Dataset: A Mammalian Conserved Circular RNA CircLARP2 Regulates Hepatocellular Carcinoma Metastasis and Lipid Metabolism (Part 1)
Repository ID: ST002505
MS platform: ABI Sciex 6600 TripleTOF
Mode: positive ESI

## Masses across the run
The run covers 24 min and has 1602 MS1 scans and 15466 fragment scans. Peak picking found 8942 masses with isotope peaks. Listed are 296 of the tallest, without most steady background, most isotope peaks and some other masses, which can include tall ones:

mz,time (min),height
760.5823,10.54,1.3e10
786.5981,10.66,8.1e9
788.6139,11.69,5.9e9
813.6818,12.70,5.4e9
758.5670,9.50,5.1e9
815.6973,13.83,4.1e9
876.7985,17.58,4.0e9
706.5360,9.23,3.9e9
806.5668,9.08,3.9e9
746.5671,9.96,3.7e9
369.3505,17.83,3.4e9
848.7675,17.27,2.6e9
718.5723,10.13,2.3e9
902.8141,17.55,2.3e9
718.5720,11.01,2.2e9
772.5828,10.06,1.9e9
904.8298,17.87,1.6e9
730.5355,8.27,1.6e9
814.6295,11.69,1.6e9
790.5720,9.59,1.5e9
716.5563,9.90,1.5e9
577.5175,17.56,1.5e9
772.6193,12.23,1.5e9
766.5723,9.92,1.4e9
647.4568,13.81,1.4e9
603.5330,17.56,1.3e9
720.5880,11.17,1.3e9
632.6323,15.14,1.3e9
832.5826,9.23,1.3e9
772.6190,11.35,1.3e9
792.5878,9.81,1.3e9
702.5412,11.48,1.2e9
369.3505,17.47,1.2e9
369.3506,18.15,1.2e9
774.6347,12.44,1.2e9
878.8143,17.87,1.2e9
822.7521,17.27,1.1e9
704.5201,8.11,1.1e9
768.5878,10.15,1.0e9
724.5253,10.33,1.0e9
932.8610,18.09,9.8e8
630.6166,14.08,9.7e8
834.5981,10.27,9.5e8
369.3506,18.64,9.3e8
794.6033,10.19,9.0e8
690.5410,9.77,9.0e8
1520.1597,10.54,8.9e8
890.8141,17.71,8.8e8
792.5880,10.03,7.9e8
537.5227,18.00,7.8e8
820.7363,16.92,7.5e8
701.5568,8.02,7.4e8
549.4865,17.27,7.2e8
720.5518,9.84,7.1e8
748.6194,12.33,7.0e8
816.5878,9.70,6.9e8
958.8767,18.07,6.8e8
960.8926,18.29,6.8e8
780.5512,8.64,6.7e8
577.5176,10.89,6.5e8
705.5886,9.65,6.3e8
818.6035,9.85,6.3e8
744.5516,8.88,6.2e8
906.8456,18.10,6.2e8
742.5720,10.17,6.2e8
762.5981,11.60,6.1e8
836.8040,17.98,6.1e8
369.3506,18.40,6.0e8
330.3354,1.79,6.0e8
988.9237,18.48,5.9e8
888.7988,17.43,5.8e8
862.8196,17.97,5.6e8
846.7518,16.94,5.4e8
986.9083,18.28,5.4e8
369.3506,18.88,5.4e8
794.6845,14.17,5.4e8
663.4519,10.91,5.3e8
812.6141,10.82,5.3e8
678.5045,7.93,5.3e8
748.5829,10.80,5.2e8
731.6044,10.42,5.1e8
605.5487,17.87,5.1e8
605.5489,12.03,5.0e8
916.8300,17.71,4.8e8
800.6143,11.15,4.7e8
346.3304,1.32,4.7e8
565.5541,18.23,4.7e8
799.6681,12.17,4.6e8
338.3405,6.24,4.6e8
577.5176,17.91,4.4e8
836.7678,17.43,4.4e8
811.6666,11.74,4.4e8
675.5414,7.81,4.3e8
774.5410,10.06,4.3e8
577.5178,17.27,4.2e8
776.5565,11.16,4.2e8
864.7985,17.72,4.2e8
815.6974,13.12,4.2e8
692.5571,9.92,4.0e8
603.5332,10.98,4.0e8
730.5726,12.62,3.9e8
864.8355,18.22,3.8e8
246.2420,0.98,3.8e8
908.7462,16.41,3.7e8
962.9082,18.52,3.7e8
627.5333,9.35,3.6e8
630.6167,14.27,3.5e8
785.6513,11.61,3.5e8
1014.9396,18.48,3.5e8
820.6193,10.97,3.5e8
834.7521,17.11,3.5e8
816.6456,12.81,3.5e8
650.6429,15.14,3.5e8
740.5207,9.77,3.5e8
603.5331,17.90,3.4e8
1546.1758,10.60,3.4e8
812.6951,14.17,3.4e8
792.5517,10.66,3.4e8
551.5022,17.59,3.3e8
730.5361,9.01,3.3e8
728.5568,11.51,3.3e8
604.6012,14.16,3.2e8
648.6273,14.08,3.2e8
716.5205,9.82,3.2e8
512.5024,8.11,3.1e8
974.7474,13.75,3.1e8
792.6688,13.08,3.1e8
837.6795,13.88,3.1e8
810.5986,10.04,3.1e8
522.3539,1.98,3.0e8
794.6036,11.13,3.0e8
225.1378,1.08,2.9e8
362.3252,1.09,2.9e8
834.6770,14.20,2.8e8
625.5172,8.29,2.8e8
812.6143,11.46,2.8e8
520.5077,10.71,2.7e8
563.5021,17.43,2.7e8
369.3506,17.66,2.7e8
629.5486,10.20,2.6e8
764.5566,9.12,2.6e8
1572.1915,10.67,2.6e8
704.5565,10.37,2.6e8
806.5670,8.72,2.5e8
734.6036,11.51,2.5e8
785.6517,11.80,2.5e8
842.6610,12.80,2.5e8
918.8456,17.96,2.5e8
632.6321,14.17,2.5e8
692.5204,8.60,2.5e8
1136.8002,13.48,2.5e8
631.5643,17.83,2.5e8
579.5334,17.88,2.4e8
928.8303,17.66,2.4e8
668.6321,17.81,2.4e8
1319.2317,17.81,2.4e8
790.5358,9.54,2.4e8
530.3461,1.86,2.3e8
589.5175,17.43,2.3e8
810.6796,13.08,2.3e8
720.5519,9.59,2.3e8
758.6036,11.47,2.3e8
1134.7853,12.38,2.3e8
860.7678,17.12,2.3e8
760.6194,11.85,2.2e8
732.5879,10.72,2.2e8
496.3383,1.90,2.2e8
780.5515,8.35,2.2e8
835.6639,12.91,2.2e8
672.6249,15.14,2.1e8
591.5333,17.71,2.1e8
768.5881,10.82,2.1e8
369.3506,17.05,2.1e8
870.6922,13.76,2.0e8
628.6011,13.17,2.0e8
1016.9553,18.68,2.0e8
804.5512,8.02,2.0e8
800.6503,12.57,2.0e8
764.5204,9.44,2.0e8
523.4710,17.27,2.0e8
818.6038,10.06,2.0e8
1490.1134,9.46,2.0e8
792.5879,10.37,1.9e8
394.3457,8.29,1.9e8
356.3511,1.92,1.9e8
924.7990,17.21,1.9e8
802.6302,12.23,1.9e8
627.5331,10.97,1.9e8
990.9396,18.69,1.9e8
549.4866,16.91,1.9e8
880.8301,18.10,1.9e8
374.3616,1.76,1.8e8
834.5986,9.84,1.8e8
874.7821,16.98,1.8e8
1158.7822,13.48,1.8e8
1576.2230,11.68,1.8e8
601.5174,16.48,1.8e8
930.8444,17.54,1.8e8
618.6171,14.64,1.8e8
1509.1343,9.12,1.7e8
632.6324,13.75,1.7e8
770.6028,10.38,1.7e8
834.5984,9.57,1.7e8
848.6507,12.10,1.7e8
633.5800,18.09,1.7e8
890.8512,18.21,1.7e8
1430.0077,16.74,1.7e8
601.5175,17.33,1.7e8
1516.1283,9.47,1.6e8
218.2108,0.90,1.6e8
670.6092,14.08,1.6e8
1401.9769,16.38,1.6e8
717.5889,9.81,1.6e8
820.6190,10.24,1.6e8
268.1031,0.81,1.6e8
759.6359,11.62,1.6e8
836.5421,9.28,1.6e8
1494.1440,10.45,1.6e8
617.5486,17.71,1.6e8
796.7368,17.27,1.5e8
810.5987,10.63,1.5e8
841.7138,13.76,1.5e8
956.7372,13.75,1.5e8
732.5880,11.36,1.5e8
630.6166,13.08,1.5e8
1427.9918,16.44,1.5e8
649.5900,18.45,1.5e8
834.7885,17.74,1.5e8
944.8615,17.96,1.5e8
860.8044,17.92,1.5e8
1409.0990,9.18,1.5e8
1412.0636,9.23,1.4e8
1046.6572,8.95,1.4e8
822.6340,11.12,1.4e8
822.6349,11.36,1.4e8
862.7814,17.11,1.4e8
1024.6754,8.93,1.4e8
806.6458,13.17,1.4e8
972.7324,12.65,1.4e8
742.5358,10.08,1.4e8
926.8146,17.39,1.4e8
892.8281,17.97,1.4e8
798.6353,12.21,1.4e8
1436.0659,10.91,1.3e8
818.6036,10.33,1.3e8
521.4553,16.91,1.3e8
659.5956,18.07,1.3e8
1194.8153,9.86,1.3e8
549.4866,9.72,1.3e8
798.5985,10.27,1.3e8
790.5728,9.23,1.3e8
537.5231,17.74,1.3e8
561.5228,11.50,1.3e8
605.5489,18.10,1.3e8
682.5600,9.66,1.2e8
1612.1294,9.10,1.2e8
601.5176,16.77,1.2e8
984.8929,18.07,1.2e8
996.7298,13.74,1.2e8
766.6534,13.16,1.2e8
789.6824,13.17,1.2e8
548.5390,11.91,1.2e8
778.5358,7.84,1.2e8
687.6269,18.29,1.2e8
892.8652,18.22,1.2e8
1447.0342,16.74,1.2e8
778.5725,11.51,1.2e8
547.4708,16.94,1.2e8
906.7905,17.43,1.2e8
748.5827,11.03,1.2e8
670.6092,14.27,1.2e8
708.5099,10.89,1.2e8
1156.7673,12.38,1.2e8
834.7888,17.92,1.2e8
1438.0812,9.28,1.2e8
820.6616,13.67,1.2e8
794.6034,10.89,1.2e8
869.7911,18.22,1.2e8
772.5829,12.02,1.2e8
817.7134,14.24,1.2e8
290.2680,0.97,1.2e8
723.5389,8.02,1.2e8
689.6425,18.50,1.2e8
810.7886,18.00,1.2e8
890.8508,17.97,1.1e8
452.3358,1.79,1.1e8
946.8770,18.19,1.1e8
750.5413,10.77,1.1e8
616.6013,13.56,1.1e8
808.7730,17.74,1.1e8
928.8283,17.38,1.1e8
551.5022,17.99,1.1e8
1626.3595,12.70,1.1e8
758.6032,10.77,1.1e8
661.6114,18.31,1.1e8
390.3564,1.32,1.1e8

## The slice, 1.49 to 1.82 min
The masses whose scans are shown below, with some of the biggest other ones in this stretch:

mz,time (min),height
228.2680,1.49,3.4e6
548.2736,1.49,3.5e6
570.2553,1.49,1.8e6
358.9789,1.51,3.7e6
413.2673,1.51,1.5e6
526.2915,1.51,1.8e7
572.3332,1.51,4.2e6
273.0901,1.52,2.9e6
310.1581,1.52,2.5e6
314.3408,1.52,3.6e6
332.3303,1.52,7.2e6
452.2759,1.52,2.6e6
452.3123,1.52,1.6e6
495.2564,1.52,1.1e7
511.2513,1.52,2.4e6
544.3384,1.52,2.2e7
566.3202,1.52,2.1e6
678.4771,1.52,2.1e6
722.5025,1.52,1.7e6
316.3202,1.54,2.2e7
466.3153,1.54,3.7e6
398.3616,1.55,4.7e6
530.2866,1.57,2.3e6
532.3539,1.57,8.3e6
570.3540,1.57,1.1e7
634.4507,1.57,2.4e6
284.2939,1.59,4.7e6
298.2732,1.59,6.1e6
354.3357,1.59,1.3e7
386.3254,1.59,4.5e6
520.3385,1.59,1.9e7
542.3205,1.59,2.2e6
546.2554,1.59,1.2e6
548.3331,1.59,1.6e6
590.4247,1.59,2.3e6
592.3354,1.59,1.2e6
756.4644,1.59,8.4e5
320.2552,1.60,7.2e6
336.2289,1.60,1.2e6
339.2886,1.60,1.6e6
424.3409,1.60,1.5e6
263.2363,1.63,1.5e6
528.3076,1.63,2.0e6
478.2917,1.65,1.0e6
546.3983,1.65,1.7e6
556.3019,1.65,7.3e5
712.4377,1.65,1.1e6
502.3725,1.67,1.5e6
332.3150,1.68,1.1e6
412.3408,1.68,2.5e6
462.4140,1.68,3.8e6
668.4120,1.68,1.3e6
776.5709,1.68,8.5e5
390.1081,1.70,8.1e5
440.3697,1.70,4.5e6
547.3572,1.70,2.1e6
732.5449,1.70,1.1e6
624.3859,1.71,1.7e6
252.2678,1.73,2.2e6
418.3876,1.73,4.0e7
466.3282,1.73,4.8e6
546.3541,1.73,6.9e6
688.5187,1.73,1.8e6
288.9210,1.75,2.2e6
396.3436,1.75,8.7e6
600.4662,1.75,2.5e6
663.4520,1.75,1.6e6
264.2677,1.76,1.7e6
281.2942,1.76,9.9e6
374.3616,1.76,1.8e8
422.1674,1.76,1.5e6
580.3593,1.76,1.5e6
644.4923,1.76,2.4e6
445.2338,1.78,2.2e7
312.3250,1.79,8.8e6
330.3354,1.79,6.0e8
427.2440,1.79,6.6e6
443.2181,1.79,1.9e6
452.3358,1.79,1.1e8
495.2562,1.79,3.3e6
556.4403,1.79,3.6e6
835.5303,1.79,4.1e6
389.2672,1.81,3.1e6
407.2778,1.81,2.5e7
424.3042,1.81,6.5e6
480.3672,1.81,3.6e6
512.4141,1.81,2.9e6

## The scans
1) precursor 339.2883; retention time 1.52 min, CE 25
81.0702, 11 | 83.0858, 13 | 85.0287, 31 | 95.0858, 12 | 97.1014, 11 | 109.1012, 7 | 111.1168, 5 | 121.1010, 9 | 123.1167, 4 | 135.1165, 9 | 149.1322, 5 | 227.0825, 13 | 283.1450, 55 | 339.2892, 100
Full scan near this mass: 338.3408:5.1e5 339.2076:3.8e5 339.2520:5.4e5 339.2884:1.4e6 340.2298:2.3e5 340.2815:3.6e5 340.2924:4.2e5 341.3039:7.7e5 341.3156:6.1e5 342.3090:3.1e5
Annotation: Composition C21H39O3+; not identified further.
Annotated peaks:
81.0702 = C6H9+
83.0858 = C6H11+
85.0287 = C4H5O2+
95.0858 = C7H11+
97.1014 = C7H13+
109.1012 = C8H13+
111.1168 = C8H15+
121.1010 = C9H13+
123.1167 = C9H15+
135.1165 = C10H15+
149.1322 = C11H17+ loss of C10H22O3
339.2892 = C21H39O3+ (precursor)

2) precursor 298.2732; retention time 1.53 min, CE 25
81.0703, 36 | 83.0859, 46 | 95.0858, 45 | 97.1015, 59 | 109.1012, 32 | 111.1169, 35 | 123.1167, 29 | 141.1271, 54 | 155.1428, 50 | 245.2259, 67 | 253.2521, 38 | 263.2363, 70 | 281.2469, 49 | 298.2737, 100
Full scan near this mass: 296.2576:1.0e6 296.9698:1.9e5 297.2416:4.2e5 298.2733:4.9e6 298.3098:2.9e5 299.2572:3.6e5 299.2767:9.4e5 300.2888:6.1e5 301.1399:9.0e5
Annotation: Composition C18H36NO2+; not identified further.
Annotated peaks:
81.0703 = C6H9+
83.0859 = C6H11+
95.0858 = C7H11+
97.1015 = C7H13+
109.1012 = C8H13+ loss of C10H23NO2
111.1169 = C8H15+ loss of C10H21NO2
123.1167 = C9H15+ loss of C9H21NO2
141.1271 = C9H17O+ loss of C9H19NO
155.1428 = C10H19O+ loss of C8H17NO
245.2259 = C18H29+ loss of 2 H2O + NH3
253.2521 = C17H33O+ loss of CH3NO
263.2363 = C18H31O+ loss of H2O + NH3
281.2469 = C18H33O2+ loss of NH3
298.2737 = C18H36NO2+ (precursor)

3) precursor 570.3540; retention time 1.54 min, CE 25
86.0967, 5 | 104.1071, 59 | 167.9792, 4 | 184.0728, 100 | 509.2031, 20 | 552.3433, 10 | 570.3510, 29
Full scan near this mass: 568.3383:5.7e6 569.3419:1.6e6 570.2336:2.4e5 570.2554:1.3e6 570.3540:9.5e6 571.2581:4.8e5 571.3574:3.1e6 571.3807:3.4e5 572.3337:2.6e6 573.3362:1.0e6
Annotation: Fragments are those of a lysophosphatidylcholine. Mass fits LPC 22:5, C30H52NO7P, as [M+H]+.
Annotated peaks:
86.0967 = C5H12N+
104.1071 = C5H14NO+
184.0728 = C5H15NO4P+
552.3433 = C30H51NO6P+ loss of H2O
570.3510 = C30H53NO7P+ (precursor)

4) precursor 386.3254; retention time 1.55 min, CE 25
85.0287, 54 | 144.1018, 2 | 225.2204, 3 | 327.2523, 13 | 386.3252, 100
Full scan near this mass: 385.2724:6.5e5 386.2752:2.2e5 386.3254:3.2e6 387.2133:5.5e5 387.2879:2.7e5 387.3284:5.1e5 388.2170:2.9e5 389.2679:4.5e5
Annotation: CAR 15:0, C22H43NO4, [M+H]+; acylcarnitine by its class-specific fragments. The spectrum gives chain length, not branching or attachment site.
Annotated peaks:
85.0287 = C4H5O2+
225.2204 = C15H29O+ loss of C7H15NO3
327.2523 = C19H35O4+ loss of C3H9N
386.3252 = C22H44NO4+ (precursor)

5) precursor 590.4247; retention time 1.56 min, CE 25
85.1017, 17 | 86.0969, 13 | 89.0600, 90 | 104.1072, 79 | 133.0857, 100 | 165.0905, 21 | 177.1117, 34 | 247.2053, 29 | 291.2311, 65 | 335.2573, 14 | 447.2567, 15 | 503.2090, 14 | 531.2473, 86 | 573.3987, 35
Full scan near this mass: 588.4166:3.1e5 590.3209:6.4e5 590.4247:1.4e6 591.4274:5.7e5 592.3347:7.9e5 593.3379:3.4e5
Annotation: Composition C31H60NO9+; not identified further.
Annotated peaks:
85.1017 = C6H13+
165.0905 = C10H13O2+
247.2053 = C17H27O+
291.2311 = C19H31O2+
573.3987 = C31H57O9+ loss of NH3

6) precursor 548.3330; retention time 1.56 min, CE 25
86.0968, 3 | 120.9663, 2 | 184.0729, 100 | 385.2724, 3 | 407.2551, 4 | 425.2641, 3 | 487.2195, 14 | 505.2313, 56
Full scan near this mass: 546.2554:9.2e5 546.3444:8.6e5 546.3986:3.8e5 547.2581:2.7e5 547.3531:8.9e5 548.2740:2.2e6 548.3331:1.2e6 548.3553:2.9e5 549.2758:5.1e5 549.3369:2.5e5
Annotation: Ion formula probably C27H51NO8P+. The spectrum may be mixed.
Annotated peaks:
184.0729 = C5H15NO4P+
407.2551 = C20H40O6P+ loss of C7H11NO2

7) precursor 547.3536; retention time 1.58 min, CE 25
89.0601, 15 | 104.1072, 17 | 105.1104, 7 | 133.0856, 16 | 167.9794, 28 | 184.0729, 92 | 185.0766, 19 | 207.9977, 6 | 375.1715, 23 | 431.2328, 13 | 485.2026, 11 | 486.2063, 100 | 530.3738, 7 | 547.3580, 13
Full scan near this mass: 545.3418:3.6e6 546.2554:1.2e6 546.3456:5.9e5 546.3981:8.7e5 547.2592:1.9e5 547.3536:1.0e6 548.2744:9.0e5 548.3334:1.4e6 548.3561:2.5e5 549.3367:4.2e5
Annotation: Small ions: 133.0856 C6H13O3+, 104.1072 C5H14NO+, 89.0601 C4H9O2+.

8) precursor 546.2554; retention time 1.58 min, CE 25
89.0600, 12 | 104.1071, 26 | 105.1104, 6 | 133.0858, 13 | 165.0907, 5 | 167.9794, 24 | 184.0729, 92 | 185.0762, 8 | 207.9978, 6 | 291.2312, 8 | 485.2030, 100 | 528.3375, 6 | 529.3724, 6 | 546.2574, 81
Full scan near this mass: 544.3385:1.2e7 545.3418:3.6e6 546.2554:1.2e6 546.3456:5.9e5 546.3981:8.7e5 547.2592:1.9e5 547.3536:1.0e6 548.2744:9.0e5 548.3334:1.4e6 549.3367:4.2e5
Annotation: Small ions: 133.0858 C6H13O3+, 104.1071 C5H14NO+, 89.0600 C4H9O2+. The spectrum may be mixed.

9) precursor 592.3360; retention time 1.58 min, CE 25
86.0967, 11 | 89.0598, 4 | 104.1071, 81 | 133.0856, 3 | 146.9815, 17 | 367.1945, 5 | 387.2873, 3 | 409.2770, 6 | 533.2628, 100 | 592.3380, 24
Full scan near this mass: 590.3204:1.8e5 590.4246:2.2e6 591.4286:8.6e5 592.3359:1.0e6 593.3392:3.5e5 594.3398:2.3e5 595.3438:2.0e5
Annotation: Elutes with scan 3, and together they fit one molecule, C30H52NO7P, as [M+H]+ there and [M+Na]+ here. A weak lead: LPC 22:5, C30H52NO7P, [M+Na]+.
Annotated peaks:
86.0967 = C5H12N+
104.1071 = C5H14NO+
146.9815 = C2H5NaO4P+
533.2628 = C27H43NaO7P+ loss of C3H9N
592.3380 = C30H52NNaO7P+ (precursor)

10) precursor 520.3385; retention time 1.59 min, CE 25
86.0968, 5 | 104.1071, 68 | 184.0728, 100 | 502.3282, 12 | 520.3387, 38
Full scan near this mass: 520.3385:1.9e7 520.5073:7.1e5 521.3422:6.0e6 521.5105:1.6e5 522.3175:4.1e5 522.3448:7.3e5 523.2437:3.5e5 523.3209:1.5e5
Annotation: LPC 18:2, C26H50NO7P, [M+H]+; lysophosphatidylcholine by its class-specific fragments.
Annotated peaks:
86.0968 = C5H12N+
104.1071 = C5H14NO+
184.0728 = C5H15NO4P+
502.3282 = C26H49NO6P+ loss of H2O
520.3387 = C26H51NO7P+ (precursor)

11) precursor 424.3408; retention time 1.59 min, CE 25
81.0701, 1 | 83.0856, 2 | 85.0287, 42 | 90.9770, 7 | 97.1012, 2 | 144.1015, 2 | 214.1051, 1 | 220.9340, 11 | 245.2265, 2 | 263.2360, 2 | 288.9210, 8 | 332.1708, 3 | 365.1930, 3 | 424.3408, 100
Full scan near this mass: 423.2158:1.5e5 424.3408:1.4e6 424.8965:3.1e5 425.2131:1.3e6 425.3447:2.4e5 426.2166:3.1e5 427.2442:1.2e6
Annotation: acylcarnitine; CAR 18:2; C25H45NO4; [M+H]+.
Annotated peaks:
83.0856 = C6H11+
85.0287 = C4H5O2+
97.1012 = C7H13+
144.1015 = C7H14NO2+
245.2265 = C18H29+ loss of C7H17NO4
424.3408 = C25H46NO4+ (precursor)

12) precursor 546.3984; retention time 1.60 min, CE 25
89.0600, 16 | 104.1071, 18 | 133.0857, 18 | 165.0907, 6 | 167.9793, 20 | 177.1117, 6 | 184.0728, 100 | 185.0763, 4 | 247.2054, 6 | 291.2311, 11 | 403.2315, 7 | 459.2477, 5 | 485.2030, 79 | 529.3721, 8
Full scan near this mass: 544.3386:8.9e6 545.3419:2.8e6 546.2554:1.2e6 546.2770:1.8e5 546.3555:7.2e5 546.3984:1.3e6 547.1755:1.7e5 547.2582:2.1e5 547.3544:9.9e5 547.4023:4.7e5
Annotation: Small ions: 133.0857 C6H13O3+, 104.1071 C5H14NO+, 89.0600 C4H9O2+. The spectrum may be mixed.

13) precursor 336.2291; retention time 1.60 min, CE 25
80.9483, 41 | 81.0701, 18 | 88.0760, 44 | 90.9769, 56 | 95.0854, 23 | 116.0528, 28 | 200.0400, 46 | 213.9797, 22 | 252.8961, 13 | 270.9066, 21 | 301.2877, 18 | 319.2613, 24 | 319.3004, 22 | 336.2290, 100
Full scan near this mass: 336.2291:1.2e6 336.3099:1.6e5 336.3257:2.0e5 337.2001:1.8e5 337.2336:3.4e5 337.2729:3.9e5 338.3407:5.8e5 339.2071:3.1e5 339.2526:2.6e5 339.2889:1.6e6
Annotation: Elutes with scan 2, and the two masses fit one molecule, C18H35NO2, as [M+H]+ there and [M+K]+ here. So this ion is probably C18H35KNO2+.

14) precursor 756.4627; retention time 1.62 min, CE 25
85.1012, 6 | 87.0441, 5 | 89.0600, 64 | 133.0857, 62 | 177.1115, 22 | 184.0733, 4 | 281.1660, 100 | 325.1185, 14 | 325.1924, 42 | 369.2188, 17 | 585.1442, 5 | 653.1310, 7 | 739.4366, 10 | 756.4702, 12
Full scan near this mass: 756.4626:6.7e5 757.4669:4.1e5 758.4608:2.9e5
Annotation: Small ions: 133.0857 C6H13O3+, 89.0600 C4H9O2+, 87.0441 C4H7O2+, 85.1012 C6H13+.

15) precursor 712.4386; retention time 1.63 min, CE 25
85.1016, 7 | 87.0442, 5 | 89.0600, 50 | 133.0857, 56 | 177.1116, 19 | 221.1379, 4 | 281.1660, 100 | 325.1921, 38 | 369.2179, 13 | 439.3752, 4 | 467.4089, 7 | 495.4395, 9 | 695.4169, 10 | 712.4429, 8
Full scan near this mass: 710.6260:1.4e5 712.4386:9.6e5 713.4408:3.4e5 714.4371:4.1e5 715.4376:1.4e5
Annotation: Small ions: 133.0857 C6H13O3+, 89.0600 C4H9O2+, 87.0442 C4H7O2+, 85.1016 C6H13+.

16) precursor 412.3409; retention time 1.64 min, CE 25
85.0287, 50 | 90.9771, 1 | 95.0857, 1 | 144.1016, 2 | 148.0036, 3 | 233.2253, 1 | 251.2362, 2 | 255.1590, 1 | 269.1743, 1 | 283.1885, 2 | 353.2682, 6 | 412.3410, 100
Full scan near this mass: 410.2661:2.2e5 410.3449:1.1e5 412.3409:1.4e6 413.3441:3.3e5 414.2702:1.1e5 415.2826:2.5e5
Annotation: Level 3: CAR 17:1 | C24H45NO4 | [M+H]+.
Annotated peaks:
85.0287 = C4H5O2+
251.2362 = C17H31O+ loss of C7H15NO3
353.2682 = C21H37O4+ loss of C3H9N
412.3410 = C24H46NO4+ (precursor)

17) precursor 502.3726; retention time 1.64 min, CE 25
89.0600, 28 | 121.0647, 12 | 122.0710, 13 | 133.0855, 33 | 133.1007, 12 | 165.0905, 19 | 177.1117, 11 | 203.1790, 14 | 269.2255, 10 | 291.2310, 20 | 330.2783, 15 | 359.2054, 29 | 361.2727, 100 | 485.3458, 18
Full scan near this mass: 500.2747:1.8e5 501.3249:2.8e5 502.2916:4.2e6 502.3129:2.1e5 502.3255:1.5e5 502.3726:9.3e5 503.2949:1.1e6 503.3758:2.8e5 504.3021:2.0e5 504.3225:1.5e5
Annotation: Composition C27H52NO7+; not identified further. The spectrum may be mixed.

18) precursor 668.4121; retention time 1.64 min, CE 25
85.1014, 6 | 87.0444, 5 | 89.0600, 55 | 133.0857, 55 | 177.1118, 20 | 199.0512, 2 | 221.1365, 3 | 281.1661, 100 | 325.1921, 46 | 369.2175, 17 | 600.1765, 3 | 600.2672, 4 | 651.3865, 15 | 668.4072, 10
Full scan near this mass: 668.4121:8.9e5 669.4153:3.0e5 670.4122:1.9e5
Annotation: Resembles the [M+NH4]+ spectrum of Nonoxynol-9 (CCCCCCCCCc1ccc(OCCOCCOCCOCCOCCOCCOCCOCCOCCO)cc1, m/z 634.4525); the precursor differs by +Cl -H. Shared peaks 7, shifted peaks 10. Formula C33H59ClO10, [M+NH4]+. Treat the relationship as a lead only.
Annotated peaks:
85.1014 = C6H13+
87.0444 = C4H7O2+
89.0600 = C4H9O2+
133.0857 = C6H13O3+
177.1118 = C8H17O4+
199.0512 = C10H12ClO2+
281.1661 = C17H26ClO+
325.1921 = C19H30ClO2+
651.3865 = C33H60ClO10+ loss of NH3
668.4072 = C33H63ClNO10+ (precursor)

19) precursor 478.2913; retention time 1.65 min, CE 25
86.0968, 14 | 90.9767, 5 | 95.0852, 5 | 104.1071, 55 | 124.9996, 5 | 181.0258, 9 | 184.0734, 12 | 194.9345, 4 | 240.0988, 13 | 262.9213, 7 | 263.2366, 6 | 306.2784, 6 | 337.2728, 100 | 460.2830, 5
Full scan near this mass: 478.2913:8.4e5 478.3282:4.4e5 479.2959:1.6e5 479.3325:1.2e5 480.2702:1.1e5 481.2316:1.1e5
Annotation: Composition C23H45NO7P+; not identified further. Class: Glycerophospholipids.
Annotated peaks:
86.0968 = C5H12N+
95.0852 = C7H11+
104.1071 = C5H14NO+
124.9996 = C2H6O4P+
181.0258 = C5H10O5P+
184.0734 = C5H15NO4P+
240.0988 = C8H19NO5P+
263.2366 = C18H31O+
306.2784 = C20H36NO+ loss of C3H9O6P
337.2728 = C21H37O3+ loss of C2H8NO4P
460.2830 = C23H43NO6P+ loss of H2O

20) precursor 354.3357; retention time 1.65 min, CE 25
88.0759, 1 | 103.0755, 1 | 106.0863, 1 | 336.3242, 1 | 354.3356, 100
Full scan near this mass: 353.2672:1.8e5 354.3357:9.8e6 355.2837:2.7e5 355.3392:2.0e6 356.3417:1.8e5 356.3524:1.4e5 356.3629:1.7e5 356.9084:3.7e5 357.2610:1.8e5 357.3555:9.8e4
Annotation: Ion formula probably C22H44NO2+.
Annotated peaks:
88.0759 = C4H10NO+
103.0755 = C5H11O2+
106.0863 = C4H12NO2+
354.3356 = C22H44NO2+ (precursor)

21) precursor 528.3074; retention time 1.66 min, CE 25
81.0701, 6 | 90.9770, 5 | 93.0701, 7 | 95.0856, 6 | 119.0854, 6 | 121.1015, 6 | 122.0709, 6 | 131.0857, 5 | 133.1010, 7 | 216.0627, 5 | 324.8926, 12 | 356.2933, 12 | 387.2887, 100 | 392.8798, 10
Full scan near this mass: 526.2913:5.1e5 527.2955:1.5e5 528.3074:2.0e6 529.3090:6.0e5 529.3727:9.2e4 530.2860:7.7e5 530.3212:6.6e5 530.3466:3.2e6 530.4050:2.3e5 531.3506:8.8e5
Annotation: Lipid: LPE 22:5 (C27H46NO7P, [M+H]+).
Annotated peaks:
81.0701 = C6H9+
93.0701 = C7H9+
95.0856 = C7H11+
119.0854 = C9H11+
121.1015 = C9H13+
131.0857 = C10H11+
133.1010 = C10H13+
216.0627 = C5H15NO6P+
387.2887 = C25H39O3+ loss of C2H8NO4P

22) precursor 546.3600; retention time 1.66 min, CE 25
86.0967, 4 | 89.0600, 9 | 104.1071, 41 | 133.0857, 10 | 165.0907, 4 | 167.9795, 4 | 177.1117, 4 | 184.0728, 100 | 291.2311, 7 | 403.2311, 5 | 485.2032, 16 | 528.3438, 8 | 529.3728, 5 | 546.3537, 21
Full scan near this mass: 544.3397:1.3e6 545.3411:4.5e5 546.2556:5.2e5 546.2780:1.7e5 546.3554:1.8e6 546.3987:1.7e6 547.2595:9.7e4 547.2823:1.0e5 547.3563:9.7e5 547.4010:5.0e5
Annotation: Small ions: 133.0857 C6H13O3+, 104.1071 C5H14NO+, 89.0600 C4H9O2+. Tentative formulas, best first: C32H52NO4S+, score 0.43. The spectrum may be mixed.

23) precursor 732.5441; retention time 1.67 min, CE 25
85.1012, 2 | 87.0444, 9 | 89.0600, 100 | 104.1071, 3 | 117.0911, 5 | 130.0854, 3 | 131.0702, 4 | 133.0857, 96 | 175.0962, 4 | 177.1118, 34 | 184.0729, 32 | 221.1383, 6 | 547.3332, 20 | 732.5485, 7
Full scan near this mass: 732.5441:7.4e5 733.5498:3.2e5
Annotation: Small ions: 133.0857 C6H13O3+, 89.0600 C4H9O2+, 87.0444 C4H7O2+.

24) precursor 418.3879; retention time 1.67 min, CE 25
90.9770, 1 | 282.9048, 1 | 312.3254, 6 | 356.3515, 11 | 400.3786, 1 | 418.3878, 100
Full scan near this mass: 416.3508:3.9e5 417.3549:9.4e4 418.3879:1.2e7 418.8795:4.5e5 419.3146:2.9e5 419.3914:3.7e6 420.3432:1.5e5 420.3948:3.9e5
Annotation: Tentatively CCCCCCCCCCCCCCCCN(CCOCCO)CCOCCO or a related isomer (C24H51NO4, [M+H]+).
Annotated peaks:
312.3254 = C20H42NO+ loss of C4H10O3
356.3515 = C22H46NO2+ loss of C2H6O2
400.3786 = C24H50NO3+ loss of H2O
418.3878 = C24H52NO4+ (precursor)

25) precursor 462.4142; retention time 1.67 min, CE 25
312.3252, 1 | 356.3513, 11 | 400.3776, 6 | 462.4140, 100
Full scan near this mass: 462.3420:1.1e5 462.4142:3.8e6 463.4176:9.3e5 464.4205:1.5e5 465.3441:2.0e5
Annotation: Ion C26H56NO5+, likely [M+H]+ of C26H55NO5; structure open.
Candidates for C26H55NO5 [M+H]+, with the chance of each:
0.22 CCCCCCCCCCCCCCCCN(CCOCCO)CCOCCOCCO (in silico)
0.78 none of these
Annotated peaks:
312.3252 = C20H42NO+ loss of C6H14O4
356.3513 = C22H46NO2+ loss of C4H10O3
400.3776 = C24H50NO3+ loss of C2H6O2
462.4140 = C26H56NO5+ (precursor)

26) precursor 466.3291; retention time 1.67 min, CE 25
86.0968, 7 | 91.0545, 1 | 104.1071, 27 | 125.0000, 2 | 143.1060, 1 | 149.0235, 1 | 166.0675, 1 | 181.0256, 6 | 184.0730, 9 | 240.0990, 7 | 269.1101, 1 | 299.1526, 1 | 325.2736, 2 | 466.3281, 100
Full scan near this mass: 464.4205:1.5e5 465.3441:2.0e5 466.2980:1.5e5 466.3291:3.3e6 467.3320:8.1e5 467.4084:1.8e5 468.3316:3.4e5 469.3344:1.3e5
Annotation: Ion C23H49NO6P+, likely [M+H]+ of C23H48NO6P; structure open. Class: Glycerophospholipids.
Annotated peaks:
86.0968 = C5H12N+
91.0545 = C7H7+
104.1071 = C5H14NO+
125.0000 = C2H6O4P+
181.0256 = C5H10O5P+
184.0730 = C5H15NO4P+
240.0990 = C8H19NO5P+
325.2736 = C20H37O3+
466.3281 = C23H49NO6P+ (precursor)

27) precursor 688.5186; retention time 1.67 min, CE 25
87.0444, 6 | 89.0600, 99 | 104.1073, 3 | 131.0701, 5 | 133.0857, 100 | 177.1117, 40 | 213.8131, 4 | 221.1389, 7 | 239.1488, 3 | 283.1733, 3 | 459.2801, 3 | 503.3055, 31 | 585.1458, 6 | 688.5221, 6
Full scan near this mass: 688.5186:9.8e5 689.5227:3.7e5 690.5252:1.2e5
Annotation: Ion C34H74NO12+, likely [M+NH4]+ of C34H70O12; structure open. Class: Organooxygen compounds.
Candidates for C34H70O12 [M+NH4]+, with the chance of each:
0.36 CCCCCCCCCCCCOCCOCCOCCOCCOCCOCCOCCOCCOCCOCCOCCO
0.04 CCCCCCCCCCC(C)OCCOCCOCCOCCOCCOCCOCCOCCOCCOCCOCCO (in silico)
0.60 none of these
Annotated peaks:
87.0444 = C4H7O2+
89.0600 = C4H9O2+
131.0701 = C6H11O3+
133.0857 = C6H13O3+
177.1117 = C8H17O4+
221.1389 = C10H21O5+
503.3055 = C22H47O12+ loss of C12H27N
688.5221 = C34H74NO12+ (precursor)

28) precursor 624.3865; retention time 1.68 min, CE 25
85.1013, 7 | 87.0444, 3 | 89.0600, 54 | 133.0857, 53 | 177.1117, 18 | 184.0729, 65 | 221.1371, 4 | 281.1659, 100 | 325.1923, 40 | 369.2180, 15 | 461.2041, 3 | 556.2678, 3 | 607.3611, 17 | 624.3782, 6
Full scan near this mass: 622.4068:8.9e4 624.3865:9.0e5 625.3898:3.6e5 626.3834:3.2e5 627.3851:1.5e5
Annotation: Ion formula probably C30H59NO10P+. This spectrum alone may not be enough to confirm it.
Annotated peaks:
85.1013 = C6H13+
89.0600 = C4H9O2+
133.0857 = C6H13O3+
177.1117 = C8H17O4+
184.0729 = C5H15NO4P+
325.1923 = C18H30O3P+
607.3611 = C30H56O10P+ loss of NH3

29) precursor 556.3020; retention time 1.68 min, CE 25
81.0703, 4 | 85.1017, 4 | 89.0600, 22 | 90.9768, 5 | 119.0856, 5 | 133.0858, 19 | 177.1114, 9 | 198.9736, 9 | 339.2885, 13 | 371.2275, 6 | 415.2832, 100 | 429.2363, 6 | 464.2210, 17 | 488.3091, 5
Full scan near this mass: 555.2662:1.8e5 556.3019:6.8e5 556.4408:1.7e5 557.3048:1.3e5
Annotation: Composition C28H47NO8P+; not identified further.

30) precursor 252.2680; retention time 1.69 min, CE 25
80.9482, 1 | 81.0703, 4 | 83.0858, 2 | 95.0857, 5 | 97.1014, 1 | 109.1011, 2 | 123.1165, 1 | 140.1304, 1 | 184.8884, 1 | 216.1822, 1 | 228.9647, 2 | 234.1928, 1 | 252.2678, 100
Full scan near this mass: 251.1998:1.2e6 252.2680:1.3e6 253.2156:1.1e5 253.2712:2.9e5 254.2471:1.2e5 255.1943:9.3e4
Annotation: Composition C17H34N+; not identified further.
Annotated peaks:
81.0703 = C6H9+ loss of C11H25N
83.0858 = C6H11+ loss of C11H23N
95.0857 = C7H11+ loss of C10H23N
97.1014 = C7H13+ loss of C10H21N
109.1011 = C8H13+ loss of C9H21N
123.1165 = C9H15+ loss of C8H19N
252.2678 = C17H34N+ (precursor)

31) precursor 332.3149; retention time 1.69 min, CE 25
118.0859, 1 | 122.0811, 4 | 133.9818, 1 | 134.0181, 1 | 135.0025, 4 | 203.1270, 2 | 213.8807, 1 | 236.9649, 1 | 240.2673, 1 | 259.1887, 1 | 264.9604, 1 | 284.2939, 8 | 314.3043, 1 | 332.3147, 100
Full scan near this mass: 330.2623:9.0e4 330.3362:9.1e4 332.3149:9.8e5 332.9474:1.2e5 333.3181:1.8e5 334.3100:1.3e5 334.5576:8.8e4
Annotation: Ion formula probably C19H42NO3+. This scan alone may not settle the call.

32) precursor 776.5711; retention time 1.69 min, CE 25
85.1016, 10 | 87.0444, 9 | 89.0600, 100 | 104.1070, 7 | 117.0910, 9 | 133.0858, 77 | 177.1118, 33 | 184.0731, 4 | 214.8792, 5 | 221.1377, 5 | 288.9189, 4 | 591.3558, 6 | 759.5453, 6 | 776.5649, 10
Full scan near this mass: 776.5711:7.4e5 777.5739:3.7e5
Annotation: Ion formula probably C38H82NO14+. Class: Organooxygen compounds.
Candidates for C38H78O14 [M+NH4]+, with the chance of each:
0.42 CCCCCCCCCCCCOCCOCCOCCOCCOCCOCCOCCOCCOCCOCCOCCOCCOCCO
0.58 none of these
Annotated peaks:
85.1016 = C6H13+
87.0444 = C4H7O2+
89.0600 = C4H9O2+
117.0910 = C6H13O2+
133.0858 = C6H13O3+
177.1118 = C8H17O4+
221.1377 = C10H21O5+
759.5453 = C38H79O14+ loss of NH3
776.5649 = C38H82NO14+ (precursor)

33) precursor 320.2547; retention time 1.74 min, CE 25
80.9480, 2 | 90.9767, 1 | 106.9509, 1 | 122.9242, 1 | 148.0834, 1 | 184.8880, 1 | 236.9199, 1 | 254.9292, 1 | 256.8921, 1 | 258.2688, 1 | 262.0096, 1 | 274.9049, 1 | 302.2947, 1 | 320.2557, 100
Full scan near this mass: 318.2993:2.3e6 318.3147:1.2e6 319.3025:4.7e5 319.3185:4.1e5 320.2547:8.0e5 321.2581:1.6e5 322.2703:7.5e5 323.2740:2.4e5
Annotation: This mass peaks at the same time as that of scan 2, and the two masses fit one molecule, C18H35NO2, as [M+H]+ there and [M+Na]+ here. The ion is then C18H35NNaO2+.

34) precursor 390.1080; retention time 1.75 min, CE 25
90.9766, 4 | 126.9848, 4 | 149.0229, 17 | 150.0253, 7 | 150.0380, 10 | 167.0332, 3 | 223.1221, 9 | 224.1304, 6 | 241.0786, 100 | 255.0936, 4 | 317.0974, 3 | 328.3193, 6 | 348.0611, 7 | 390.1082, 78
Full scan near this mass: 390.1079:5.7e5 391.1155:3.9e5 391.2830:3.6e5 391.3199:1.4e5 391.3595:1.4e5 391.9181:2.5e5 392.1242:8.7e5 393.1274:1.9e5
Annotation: Small ions: 149.0229 C8H5O3+. Tentative formulas, best first: C16H19F3N3O3S+, score 0.27.

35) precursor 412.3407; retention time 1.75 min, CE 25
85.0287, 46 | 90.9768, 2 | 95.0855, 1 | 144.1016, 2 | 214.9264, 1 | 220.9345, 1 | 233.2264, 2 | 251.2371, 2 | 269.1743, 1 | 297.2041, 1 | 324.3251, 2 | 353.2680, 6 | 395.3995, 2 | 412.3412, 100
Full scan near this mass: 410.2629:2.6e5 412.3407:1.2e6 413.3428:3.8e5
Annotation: CAR 17:1, C24H45NO4, [M+H]+; acylcarnitine by its class-specific fragments. The chain is known only by its carbons and double bonds.
Annotated peaks:
85.0287 = C4H5O2+
251.2371 = C17H31O+ loss of C7H15NO3
353.2680 = C21H37O4+ loss of C3H9N
412.3412 = C24H46NO4+ (precursor)

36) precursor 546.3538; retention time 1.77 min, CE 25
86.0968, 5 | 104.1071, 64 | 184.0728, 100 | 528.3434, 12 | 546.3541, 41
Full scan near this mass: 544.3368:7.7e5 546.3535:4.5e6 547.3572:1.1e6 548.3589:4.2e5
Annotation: Lipid: LPC 20:3 (C28H52NO7P, [M+H]+). The chain is known only by its carbons and double bonds.
Annotated peaks:
86.0968 = C5H12N+
104.1071 = C5H14NO+
184.0728 = C5H15NO4P+
528.3434 = C28H51NO6P+ loss of H2O
546.3541 = C28H53NO7P+ (precursor)

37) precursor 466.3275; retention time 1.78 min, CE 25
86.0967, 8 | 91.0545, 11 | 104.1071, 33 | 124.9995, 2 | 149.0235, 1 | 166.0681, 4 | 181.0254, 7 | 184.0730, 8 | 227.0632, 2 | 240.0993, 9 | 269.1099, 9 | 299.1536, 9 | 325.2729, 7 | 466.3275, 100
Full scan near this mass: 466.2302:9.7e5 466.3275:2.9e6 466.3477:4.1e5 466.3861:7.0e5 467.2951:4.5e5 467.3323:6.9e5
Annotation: Ion C23H49NO6P+, likely [M+H]+ of C23H48NO6P; structure open. Class: Glycerophospholipids.
Annotated peaks:
86.0967 = C5H12N+
91.0545 = C7H7+
104.1071 = C5H14NO+
124.9995 = C2H6O4P+
181.0254 = C5H10O5P+
184.0730 = C5H15NO4P+
240.0993 = C8H19NO5P+
325.2729 = C20H37O3+
466.3275 = C23H49NO6P+ (precursor)

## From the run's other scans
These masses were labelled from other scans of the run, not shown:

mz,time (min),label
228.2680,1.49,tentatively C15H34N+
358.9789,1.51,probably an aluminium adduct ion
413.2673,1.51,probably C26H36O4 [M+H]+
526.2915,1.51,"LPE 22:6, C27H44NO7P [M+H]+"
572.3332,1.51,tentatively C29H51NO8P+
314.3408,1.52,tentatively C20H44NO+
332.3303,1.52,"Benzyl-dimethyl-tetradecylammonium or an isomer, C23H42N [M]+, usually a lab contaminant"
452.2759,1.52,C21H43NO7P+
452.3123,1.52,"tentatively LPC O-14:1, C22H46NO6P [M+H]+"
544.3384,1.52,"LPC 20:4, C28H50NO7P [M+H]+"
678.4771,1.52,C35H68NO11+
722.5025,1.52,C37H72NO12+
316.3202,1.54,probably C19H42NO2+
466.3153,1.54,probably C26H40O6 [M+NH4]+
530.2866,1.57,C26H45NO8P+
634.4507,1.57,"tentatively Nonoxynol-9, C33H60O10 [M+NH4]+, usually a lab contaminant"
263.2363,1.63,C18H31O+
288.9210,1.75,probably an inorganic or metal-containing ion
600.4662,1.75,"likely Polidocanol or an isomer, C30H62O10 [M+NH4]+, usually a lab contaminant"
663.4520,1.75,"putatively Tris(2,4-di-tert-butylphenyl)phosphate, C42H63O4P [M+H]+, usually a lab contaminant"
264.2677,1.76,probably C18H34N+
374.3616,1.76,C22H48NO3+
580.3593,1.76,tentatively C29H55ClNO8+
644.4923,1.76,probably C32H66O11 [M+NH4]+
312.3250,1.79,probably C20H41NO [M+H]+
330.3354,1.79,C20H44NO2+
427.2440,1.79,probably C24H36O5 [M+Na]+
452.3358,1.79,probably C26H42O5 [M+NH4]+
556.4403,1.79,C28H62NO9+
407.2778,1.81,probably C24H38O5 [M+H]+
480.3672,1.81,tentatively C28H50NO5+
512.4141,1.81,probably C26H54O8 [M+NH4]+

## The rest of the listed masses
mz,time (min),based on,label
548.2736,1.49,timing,probably [M+Na]+ of the molecule that gives 526.2915 (LPE 22:6)
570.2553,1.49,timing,probably [M+2Na-H]+ of the molecule that gives 526.2915 (LPE 22:6)
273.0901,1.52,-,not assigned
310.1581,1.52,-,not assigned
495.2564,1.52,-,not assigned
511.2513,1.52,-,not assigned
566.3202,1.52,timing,probably [M+Na]+ of the molecule that gives 544.3384 (LPC 20:4)
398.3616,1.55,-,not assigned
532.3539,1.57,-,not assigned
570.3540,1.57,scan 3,"LPC 22:5, C30H52NO7P [M+H]+"
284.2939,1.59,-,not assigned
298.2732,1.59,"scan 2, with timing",probably [M+H]+ of the molecule that gives 320.2552 (tentatively C18H35NO2)
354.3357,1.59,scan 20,tentatively C22H44NO2+
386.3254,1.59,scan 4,"CAR 15:0, C22H43NO4 [M+H]+"
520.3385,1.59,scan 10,"LPC 18:2, C26H50NO7P [M+H]+"
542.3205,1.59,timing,probably [M+Na]+ of the molecule that gives 520.3385 (LPC 18:2)
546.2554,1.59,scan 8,not assigned
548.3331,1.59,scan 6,tentatively C27H51NO8P+ (the spectrum may be mixed)
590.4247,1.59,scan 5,C31H60NO9+
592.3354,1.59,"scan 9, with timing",probably [M+Na]+ of the molecule that gives 570.3540 (LPC 22:5)
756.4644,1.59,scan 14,not assigned
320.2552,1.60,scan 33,"tentatively C18H35NNaO2+, which with 298.2732 and 336.2289 fits [M+Na]+ of C18H35NO2"
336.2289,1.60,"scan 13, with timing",probably [M+K]+ of the molecule that gives 320.2552 (tentatively C18H35NO2)
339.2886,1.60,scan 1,C21H39O3+
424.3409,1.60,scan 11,"CAR 18:2, C25H45NO4 [M+H]+"
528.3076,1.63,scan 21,"LPE 22:5, C27H46NO7P [M+H]+"
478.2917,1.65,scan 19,C23H45NO7P+
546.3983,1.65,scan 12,not assigned
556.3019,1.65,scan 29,probably C28H47NO8P+
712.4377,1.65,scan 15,not assigned
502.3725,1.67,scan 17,probably C27H52NO7+ (the spectrum may be mixed)
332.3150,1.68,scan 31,tentatively C19H42NO3+
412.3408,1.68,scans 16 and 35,"CAR 17:1, C24H45NO4 [M+H]+"
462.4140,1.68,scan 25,probably C26H55NO5 [M+H]+
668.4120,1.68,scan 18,probably C33H59ClO10 [M+NH4]+
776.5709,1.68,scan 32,tentatively C38H82NO14+
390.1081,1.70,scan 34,not assigned
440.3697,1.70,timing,"probably [M+Na]+ of the molecule that gives 418.3876 (tentatively CCCCCCCCCCCCCCCCN(CCOCCO)CCOCCO or an isomer), usually a lab contaminant"
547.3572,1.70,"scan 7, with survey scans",probably an isotope peak of 546.3541
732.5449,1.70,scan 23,not assigned
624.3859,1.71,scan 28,tentatively C30H59NO10P+
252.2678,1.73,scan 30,C17H34N+
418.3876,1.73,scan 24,"tentatively CCCCCCCCCCCCCCCCN(CCOCCO)CCOCCO or an isomer, C24H51NO4 [M+H]+, usually a lab contaminant"
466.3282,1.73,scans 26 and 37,probably C23H48NO6P [M+H]+
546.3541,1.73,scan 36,"LPC 20:3, C28H52NO7P [M+H]+"
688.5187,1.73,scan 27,probably C34H70O12 [M+NH4]+
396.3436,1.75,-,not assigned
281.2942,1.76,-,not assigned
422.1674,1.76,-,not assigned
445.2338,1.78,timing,probably [M+K]+ of the molecule that gives 407.2778 (C24H38O5)
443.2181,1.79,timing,probably [M+K]+ of the molecule that gives 427.2440 (C24H36O5)
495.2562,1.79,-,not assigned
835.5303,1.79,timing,probably [2M+Na]+ of the molecule that gives 407.2778 (C24H38O5)
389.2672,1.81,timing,probably [M+H-H2O]+ of the molecule that gives 407.2778 (C24H38O5)
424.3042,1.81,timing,probably [M+NH4]+ of the molecule that gives 407.2778 (C24H38O5)

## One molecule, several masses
- At 1.51 min, 3 masses probably come from one molecule, LPE 22:6 (C27H44NO7P): 526.2915 [M+H]+, 548.2736 [M+Na]+ and 570.2553 [M+2Na-H]+.
- At 1.52 min, 2 masses probably come from one molecule, LPC 20:4 (C28H50NO7P): 544.3384 [M+H]+ and 566.3202 [M+Na]+.
- At 1.57 min, 2 masses probably come from one molecule, LPC 22:5 (C30H52NO7P): 570.3540 [M+H]+ and 592.3354 [M+Na]+.
- At 1.59 min, 2 masses probably come from one molecule, LPC 18:2 (C26H50NO7P): 520.3385 [M+H]+ and 542.3205 [M+Na]+.
- At 1.60 min, 3 masses probably come from one molecule, C18H35NO2: 320.2552 [M+Na]+, 298.2732 [M+H]+ and 336.2289 [M+K]+.
- At 1.73 min, 2 masses probably come from one molecule, tentatively CCCCCCCCCCCCCCCCN(CCOCCO)CCOCCO or an isomer (C24H51NO4), usually a lab contaminant: 418.3876 [M+H]+ and 440.3697 [M+Na]+.
- At 1.79 min, 2 masses probably come from one molecule, C24H36O5: 427.2440 [M+Na]+ and 443.2181 [M+K]+.
- At 1.81 min, 5 masses probably come from one molecule, C24H38O5: 407.2778 [M+H]+, 424.3042 [M+NH4]+, 445.2338 [M+K]+, 389.2672 [M+H-H2O]+ and 835.5303 [2M+Na]+.